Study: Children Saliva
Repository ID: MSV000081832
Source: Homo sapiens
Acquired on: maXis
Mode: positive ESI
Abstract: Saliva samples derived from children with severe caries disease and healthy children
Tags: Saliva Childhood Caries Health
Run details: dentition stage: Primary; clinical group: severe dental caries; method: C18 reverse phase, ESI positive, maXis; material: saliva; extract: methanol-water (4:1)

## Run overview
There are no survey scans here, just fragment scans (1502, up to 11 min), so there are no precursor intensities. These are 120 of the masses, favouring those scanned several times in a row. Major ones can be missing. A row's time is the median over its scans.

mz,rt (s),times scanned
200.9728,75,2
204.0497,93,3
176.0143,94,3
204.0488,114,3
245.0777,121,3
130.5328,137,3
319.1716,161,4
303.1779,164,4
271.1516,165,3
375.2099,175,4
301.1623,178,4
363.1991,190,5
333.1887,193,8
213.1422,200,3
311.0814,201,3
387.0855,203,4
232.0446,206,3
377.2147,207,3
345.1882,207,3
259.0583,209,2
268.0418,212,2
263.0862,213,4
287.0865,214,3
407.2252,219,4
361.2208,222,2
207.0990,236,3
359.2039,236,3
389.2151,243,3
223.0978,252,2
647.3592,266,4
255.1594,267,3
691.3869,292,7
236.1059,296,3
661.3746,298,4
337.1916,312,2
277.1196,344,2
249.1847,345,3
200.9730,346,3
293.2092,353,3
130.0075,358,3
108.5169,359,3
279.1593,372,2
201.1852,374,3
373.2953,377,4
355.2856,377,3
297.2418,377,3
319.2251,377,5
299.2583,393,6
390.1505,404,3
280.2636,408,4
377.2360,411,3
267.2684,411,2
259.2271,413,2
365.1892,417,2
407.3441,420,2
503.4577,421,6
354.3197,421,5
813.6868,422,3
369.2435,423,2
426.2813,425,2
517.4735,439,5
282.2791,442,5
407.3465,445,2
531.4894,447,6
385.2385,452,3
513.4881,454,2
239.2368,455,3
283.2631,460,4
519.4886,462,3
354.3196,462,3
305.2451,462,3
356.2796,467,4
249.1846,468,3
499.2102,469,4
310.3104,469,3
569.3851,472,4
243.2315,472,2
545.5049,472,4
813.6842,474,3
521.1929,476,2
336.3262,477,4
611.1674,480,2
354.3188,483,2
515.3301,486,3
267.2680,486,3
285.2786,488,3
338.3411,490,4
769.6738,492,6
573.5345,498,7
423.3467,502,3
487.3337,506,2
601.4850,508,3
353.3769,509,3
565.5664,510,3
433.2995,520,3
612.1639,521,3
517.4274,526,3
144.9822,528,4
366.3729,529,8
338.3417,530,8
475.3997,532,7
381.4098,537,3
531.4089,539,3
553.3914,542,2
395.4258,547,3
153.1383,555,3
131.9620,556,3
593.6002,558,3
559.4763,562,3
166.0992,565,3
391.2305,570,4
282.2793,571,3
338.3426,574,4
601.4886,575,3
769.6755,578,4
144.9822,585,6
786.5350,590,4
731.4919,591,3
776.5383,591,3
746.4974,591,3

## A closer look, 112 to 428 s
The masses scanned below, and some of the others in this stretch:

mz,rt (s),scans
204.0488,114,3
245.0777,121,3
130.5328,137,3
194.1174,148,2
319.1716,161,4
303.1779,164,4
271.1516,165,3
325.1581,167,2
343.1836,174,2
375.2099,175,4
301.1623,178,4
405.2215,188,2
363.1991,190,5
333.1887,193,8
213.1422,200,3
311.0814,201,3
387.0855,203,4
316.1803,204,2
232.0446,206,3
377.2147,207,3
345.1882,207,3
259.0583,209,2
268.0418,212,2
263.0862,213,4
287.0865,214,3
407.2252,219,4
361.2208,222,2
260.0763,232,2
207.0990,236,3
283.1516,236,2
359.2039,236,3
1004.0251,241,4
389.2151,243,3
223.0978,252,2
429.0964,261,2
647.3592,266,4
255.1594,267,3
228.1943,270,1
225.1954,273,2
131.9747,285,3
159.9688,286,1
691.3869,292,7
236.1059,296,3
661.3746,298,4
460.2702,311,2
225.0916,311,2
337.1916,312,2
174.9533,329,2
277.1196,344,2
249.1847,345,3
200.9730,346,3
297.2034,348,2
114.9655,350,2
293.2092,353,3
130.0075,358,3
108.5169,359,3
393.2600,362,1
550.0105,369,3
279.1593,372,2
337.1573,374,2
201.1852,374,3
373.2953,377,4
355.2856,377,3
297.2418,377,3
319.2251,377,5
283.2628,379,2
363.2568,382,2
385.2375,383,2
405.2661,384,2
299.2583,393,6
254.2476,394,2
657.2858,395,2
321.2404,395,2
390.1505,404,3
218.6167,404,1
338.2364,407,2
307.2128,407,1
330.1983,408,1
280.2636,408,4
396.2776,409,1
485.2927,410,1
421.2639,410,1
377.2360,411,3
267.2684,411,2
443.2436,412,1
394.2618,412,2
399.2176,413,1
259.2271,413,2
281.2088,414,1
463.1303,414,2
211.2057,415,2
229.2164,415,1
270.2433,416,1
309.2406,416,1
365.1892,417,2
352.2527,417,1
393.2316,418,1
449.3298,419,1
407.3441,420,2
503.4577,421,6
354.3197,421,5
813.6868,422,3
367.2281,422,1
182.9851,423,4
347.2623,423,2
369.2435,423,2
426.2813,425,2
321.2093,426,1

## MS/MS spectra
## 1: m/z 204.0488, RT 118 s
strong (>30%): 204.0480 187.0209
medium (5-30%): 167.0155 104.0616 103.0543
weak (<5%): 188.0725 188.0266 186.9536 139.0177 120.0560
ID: Ion formula C8H11FNO2S+; adduct and structure open.
Peak formulas, by exact mass:
- 104.0616: C8H8+•
- 187.0209: C8H8FO2S+
- 204.0480: precursor

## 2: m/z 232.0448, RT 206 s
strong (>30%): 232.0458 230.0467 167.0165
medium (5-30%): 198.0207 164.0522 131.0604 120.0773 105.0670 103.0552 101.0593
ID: C9H11FNO3S+; most likely C9H10FNO3S as [M+H]+. No structure assigned. Class: Benzene and substituted derivatives.
Peak formulas, by exact mass:
- 101.0593: C5H9O2+
- 198.0207: C8H8NO3S+
- 232.0458: precursor
Chance of each structure for C9H10FNO3S [M+H]+:
- 4-(2-formamidoethyl)benzenesulfonyl fluoride, O=CNCCc1ccc(S(=O)(=O)F)cc1, p=44%
- something else, p=56%

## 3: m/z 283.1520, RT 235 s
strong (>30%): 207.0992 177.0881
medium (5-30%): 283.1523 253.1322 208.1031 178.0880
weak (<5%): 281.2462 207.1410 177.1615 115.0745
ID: Ion formula C11H19N6O3+; adduct and structure open. Possibly formed in the source.
Peak formulas, by exact mass:
- 177.0881: C7H9N6+
- 207.0992: C8H11N6O+
- 283.1523: precursor

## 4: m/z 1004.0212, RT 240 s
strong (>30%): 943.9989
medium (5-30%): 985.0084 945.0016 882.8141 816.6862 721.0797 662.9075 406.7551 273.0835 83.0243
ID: Precursor loses C2H4O2 to 943.9989. Fragments with one fitting formula: 83.0243 C3H3N2O+. No formula scored well. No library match.

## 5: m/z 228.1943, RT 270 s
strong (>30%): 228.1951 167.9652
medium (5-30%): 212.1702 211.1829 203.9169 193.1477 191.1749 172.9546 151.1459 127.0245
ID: Best ion formula, uncertain: C13H26NO2+. A better scan would help confirm this.

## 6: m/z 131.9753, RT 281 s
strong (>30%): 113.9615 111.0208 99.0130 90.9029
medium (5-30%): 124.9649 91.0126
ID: Reads as inorganic or metal-containing ion.

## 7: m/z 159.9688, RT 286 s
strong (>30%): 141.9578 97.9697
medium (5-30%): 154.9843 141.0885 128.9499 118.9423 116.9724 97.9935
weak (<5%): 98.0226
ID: Reads as inorganic or metal-containing ion.

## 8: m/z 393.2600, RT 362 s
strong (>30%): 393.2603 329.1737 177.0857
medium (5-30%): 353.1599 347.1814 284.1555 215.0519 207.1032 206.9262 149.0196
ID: Best ion formula, uncertain: C21H38NaO5+. This ion alone may not settle the call. Much of the strong signal is not assigned to this ion.

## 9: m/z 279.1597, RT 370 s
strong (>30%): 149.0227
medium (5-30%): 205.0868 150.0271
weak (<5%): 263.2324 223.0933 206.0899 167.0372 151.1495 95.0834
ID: C16H23O4+; most likely C16H22O4 as [M+H]+. No structure assigned.
Peak formulas, by exact mass:
- 149.0227: C8H5O3+
- 205.0868: C12H13O3+
Chance of each structure for C16H22O4 [M+H]+:
- Dibutyl phthalate, CCCCOC(=O)c1ccccc1C(=O)OCCCC, p=9%
- Diisobutyl phthalate, CC(C)COC(=O)c1ccccc1C(=O)OCC(C)C, p=3%
- something else, p=88%

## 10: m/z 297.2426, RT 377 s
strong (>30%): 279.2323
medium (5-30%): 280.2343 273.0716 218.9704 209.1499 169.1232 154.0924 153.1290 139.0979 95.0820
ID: Ion formula C18H33O3+; adduct and structure open.
Peak formulas, by exact mass:
- 169.1232: C10H17O2+
- 279.2323: C18H31O2+

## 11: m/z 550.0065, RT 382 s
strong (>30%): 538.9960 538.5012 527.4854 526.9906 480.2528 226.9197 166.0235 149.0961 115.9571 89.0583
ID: Fragments with one fitting formula: 166.0235 C6H4N3O3+. No formula scored well. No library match.

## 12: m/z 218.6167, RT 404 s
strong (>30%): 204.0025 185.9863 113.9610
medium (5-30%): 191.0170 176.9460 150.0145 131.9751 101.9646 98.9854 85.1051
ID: Reads as inorganic or metal-containing ion. A better scan would help confirm this.

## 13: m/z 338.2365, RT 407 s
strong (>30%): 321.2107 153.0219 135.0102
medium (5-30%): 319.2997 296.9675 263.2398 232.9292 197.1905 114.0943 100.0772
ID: Best ion formula, uncertain: C16H36NO4S+.
Peak formulas, by exact mass:
- 135.0102: C4H7O3S+
- 153.0219: C4H9O4S+
- 197.1905: C13H25O+
- 321.2107: C16H33O4S+
Chance of each structure for C16H32O4S [M+NH4]+:
- 4-dodecylsulfonylbutanoic acid, CCCCCCCCCCCCS(=O)(=O)CCCC(=O)O, p=15%
- something else, p=85%

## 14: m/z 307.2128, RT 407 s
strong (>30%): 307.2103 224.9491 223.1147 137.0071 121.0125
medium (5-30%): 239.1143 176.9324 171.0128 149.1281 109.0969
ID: Fragments with one fitting formula: 149.1281 C6H17N2O2+. No formula scored well. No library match.

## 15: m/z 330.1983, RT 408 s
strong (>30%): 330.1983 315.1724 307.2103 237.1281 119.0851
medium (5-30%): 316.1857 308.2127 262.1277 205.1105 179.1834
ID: C22H24N3+; most likely C22H23N3 as [M+H]+. No structure assigned. A better scan would help confirm this.
Peak formulas, by exact mass:
- 119.0851: C9H11+
- 315.1724: C21H21N3+•
- 330.1983: precursor
Chance of each structure for C22H23N3 [M+H]+:
- new fuchsin free base, CC1=CC(=C(c2ccc(N)c(C)c2)c2ccc(N)c(C)c2)C=CC1=N, p=15%
- something else, p=85%

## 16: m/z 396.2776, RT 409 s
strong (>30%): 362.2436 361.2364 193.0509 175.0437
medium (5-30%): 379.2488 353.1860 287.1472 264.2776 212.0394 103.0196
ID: Best ion formula, uncertain: C22H38NO5+. A better scan would help confirm this. Much of the strong signal is not assigned to this ion.

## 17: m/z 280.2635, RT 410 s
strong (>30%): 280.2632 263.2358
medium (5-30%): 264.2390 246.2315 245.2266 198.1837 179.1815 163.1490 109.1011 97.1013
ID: Ion formula C18H34NO+; adduct and structure open.
Peak formulas, by exact mass:
- 97.1013: C7H13+
- 109.1011: C8H13+
- 163.1490: C12H19+
- 198.1837: C12H24NO+
- 245.2266: C18H29+
- 263.2358: C18H31O+
- 280.2632: precursor

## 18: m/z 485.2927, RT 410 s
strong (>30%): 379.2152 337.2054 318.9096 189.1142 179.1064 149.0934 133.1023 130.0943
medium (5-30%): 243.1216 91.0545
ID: Best ion formula, uncertain: C29H41O6+. A better scan would help confirm this. Much of the strong signal is not assigned to this ion.

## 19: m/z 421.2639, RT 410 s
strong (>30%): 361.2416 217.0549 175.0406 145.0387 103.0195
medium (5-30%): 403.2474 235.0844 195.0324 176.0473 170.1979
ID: Precursor loses C2H4O2 to 361.2416. No formula scored well. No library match.

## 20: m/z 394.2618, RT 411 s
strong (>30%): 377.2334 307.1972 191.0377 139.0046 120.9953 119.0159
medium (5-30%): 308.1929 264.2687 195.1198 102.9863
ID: Best ion formula, uncertain: C19H40NO5S+. This ion alone may not settle the call.
Peak formulas, by exact mass:
- 119.0159: C4H7O2S+
- 120.9953: C3H5O3S+
- 191.0377: C7H11O4S+
- 195.1198: C12H19S+
- 264.2687: C18H34N+
- 307.1972: C18H29NOS+•
- 377.2334: C19H37O5S+

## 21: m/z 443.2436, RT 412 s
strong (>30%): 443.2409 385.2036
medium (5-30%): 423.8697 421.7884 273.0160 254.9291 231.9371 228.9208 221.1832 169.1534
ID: Best ion formula, uncertain: C26H35O6+.

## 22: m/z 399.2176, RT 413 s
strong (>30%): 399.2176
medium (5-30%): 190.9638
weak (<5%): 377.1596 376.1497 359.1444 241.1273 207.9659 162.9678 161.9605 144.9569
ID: Best ion formula, uncertain: C19H36NaO5S+. This ion alone may not settle the call.

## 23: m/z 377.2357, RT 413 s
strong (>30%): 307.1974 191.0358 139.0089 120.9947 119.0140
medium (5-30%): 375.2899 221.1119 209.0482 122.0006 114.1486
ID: Best ion formula, uncertain: C19H37O5S+. A better scan would help confirm this.

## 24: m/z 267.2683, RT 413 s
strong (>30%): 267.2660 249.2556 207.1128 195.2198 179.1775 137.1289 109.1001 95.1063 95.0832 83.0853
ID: Ion formula C18H35O+; adduct and structure open. Much of the strong signal is not assigned to this ion.

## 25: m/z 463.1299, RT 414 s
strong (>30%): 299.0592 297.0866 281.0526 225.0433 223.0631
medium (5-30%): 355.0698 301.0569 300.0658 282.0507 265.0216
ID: No formula scored well. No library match.

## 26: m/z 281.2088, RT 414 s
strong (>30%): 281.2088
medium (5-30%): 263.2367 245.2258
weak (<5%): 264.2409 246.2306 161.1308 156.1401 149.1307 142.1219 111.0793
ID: Ion formula C15H30NaO3+; adduct and structure open. This ion alone may not settle the call.

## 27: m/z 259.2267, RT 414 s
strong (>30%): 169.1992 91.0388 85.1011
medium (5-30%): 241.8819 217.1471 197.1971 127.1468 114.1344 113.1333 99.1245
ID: C15H31O3+; most likely C15H30O3 as [M+H]+. No structure assigned.

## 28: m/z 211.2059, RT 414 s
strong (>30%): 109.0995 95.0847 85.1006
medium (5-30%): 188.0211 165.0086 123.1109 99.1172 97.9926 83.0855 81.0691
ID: Ion formula C14H27O+; adduct and structure open.
Peak formulas, by exact mass:
- 81.0691: C6H9+
- 83.0855: C6H11+
- 85.1006: C6H13+
- 95.0847: C7H11+
- 99.1172: C7H15+
Chance of each structure for C14H26O [M+H]+:
- 7E-Tetradecen-2-one, CCCCCCC=CCCCCC(C)=O, p=14%
- something else, p=86%

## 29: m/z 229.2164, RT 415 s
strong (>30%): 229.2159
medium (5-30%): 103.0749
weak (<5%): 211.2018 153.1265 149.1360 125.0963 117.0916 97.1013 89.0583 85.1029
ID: C14H29O2+; most likely C14H28O2 as [M+H]+. No structure assigned. Class: Fatty Acyls.
Peak formulas, by exact mass:
- 97.1013: C7H13+
- 103.0749: C5H11O2+
- 117.0916: C6H13O2+
- 125.0963: C8H13O+
- 229.2159: precursor
Chance of each structure for C14H28O2 [M+H]+:
- Ethyl dodecanoate, CCCCCCCCCCCC(=O)OCC, p=32%
- Methyl tridecanoate, CCCCCCCCCCCCC(=O)OC, p=23%
- Dodecyl acetate, CCCCCCCCCCCCOC(C)=O, p=8%
- something else, p=37%

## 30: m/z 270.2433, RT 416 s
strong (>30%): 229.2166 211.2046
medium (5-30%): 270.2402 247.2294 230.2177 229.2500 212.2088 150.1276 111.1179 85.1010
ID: Ion formula C16H32NO2+; adduct and structure open. A better scan would help confirm this.
Peak formulas, by exact mass:
- 85.1010: C6H13+
- 211.2046: C14H27O+
- 229.2166: C14H29O2+
- 270.2402: precursor

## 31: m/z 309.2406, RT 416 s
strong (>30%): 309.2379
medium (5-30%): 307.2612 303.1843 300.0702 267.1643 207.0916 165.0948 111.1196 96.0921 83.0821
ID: Best ion formula, uncertain: C17H34NaO3+. This ion alone may not settle the call. Much of the strong signal is not assigned to this ion.

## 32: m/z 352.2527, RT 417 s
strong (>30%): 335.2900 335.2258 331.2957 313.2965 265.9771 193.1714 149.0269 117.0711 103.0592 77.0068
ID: Precursor loses NH3 to 335.2258. No formula scored well. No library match.

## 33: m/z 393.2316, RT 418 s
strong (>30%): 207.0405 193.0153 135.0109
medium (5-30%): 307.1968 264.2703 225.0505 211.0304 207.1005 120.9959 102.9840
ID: No formula scored well. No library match.

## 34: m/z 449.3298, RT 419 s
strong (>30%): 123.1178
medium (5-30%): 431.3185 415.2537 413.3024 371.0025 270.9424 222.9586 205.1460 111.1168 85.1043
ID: Best ion formula, uncertain: C27H45O5+. A better scan would help confirm this. Much of the strong signal is not assigned to this ion.

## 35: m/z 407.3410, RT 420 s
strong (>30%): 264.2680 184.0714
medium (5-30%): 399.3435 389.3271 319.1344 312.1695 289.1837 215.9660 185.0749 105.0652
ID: Fragments with one fitting formula: 105.0652 C3H9N2O2+. No formula scored well. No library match.

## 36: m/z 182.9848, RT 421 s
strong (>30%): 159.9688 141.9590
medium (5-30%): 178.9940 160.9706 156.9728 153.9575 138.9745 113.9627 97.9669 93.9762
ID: Reads as inorganic or metal-containing ion. A better scan would help confirm this.

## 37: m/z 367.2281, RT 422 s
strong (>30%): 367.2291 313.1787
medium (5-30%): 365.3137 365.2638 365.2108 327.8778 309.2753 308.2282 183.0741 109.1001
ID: Best ion formula, uncertain: C24H31O3+. A better scan would help confirm this.
Peak formulas, by exact mass:
- 109.1001: C8H13+
- 313.1787: C20H25O3+
- 367.2291: precursor

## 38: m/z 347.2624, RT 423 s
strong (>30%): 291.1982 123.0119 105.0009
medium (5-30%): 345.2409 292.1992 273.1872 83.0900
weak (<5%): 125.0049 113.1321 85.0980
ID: C19H39O3S+; most likely C19H38O3S as [M+H]+. No structure assigned.
Peak formulas, by exact mass:
- 105.0009: C3H5O2S+
- 113.1321: C8H17+
- 123.0119: C3H7O3S+
- 273.1872: C15H29O2S+
- 291.1982: C15H31O3S+

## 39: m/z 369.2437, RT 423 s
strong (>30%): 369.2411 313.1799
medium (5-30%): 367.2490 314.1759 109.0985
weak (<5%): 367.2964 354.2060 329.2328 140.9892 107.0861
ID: Comes out with scan 38, and the two masses fit one molecule, C19H38O3S, as [M+H]+ there and [M+Na]+ here. That would make the ion C19H38NaO3S+.
Peak formulas, by exact mass:
- 107.0861: C8H11+
- 313.1799: C15H30NaO3S+
- 369.2411: precursor

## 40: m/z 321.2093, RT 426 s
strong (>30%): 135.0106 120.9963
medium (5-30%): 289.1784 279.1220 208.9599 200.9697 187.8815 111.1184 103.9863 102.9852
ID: C16H33O4S+; most likely C16H32O4S as [M+H]+. No structure assigned. A better scan would help confirm this.
Peak formulas, by exact mass:
- 102.9852: C3H3O2S+
- 120.9963: C3H5O3S+
- 135.0106: C4H7O3S+

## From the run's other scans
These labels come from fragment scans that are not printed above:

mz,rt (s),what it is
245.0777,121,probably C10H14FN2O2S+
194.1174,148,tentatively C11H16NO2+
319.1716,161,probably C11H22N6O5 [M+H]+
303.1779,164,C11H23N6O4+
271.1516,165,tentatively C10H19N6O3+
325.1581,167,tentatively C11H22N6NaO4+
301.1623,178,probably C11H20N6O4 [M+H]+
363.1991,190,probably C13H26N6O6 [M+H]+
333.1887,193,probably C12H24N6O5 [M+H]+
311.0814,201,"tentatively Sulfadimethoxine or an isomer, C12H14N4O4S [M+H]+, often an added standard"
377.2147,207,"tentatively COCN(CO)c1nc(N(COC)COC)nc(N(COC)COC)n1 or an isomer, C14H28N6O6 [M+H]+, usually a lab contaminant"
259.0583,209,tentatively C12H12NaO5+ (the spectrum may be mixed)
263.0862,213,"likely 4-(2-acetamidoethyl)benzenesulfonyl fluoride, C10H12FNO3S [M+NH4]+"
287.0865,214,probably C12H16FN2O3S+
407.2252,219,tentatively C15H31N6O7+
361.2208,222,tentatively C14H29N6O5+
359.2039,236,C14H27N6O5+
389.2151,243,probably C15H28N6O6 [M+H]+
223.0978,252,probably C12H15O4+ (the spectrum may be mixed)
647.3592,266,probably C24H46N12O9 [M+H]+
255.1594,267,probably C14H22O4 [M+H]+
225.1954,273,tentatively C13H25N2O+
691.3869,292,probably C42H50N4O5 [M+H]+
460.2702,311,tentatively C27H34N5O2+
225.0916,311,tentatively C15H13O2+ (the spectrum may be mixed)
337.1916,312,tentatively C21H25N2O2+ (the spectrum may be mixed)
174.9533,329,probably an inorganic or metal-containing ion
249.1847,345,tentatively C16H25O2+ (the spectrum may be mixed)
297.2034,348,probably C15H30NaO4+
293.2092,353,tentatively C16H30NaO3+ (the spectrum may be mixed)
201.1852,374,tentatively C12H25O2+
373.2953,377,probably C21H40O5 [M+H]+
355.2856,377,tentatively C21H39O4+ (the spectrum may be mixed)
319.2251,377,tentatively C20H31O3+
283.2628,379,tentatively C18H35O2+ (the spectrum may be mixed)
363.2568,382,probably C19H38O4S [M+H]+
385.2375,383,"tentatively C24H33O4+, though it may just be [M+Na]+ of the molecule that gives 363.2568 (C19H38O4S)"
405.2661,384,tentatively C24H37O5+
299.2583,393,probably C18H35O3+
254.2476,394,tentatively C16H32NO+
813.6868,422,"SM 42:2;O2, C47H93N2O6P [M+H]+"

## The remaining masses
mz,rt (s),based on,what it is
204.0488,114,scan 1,C8H11FNO2S+
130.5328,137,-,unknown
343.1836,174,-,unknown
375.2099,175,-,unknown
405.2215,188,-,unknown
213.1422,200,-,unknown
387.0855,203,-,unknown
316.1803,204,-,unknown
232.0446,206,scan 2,probably C9H10FNO3S [M+H]+
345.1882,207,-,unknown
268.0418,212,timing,probably [M+Na]+ of the molecule that gives 263.0862 (likely 4-(2-acetamidoethyl)benzenesulfonyl fluoride)
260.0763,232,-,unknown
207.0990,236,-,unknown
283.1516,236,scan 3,probably C11H19N6O3+
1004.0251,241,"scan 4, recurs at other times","unknown (perhaps background, or a peak's tail)"
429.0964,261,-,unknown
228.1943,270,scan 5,tentatively C13H26NO2+
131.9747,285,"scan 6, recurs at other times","probably an inorganic or metal-containing ion (perhaps background, or a peak's tail)"
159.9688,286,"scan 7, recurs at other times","probably an inorganic or metal-containing ion (perhaps background, or a peak's tail)"
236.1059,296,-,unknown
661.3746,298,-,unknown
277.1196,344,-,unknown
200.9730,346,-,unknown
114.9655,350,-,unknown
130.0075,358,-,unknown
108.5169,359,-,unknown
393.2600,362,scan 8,tentatively C21H38NaO5+ (the spectrum may be mixed)
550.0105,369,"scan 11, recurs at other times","unknown (perhaps background, or a peak's tail)"
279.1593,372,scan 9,probably C16H22O4 [M+H]+
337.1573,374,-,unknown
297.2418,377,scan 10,C18H33O3+
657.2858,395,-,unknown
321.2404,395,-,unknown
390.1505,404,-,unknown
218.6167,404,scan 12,probably an inorganic or metal-containing ion
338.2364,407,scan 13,tentatively C16H36NO4S+
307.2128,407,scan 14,unknown
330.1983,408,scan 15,probably C22H23N3 [M+H]+
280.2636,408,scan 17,C18H34NO+
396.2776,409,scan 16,tentatively C22H38NO5+ (the spectrum may be mixed)
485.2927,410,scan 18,tentatively C29H41O6+ (the spectrum may be mixed)
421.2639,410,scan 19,unknown
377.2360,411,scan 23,tentatively C19H37O5S+
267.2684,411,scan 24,probably C18H35O+ (the spectrum may be mixed)
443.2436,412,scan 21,tentatively C26H35O6+
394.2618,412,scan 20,tentatively C19H40NO5S+
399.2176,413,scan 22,tentatively C19H36NaO5S+
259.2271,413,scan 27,probably C15H30O3 [M+H]+
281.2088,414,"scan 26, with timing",probably [M+Na]+ of the molecule that gives 259.2271 (C15H30O3)
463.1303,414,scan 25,unknown
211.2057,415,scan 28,C14H27O+
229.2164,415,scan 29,probably C14H28O2 [M+H]+
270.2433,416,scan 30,probably C16H32NO2+
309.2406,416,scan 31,tentatively C17H34NaO3+ (the spectrum may be mixed)
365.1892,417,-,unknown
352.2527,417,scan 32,unknown
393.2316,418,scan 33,unknown
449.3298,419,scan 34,tentatively C27H45O5+ (the spectrum may be mixed)
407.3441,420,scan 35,unknown
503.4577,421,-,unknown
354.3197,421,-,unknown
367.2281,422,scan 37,tentatively C24H31O3+
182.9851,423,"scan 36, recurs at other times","probably an inorganic or metal-containing ion (perhaps background, or a peak's tail)"
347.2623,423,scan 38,probably C19H38O3S [M+H]+
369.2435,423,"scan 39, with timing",probably [M+Na]+ of the molecule that gives 347.2623 (C19H38O3S)
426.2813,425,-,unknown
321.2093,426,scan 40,probably C16H32O4S [M+H]+

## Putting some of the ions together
- At 213 s, 2 masses probably come from one molecule, likely 4-(2-acetamidoethyl)benzenesulfonyl fluoride (C10H12FNO3S): 263.0862 [M+NH4]+ and 268.0418 [M+Na]+.
- At 413 s, 2 masses probably come from one molecule, C15H30O3: 259.2271 [M+H]+ and 281.2088 [M+Na]+.
- At 423 s, 2 masses probably come from one molecule, C19H38O3S: 347.2623 [M+H]+ and 369.2435 [M+Na]+.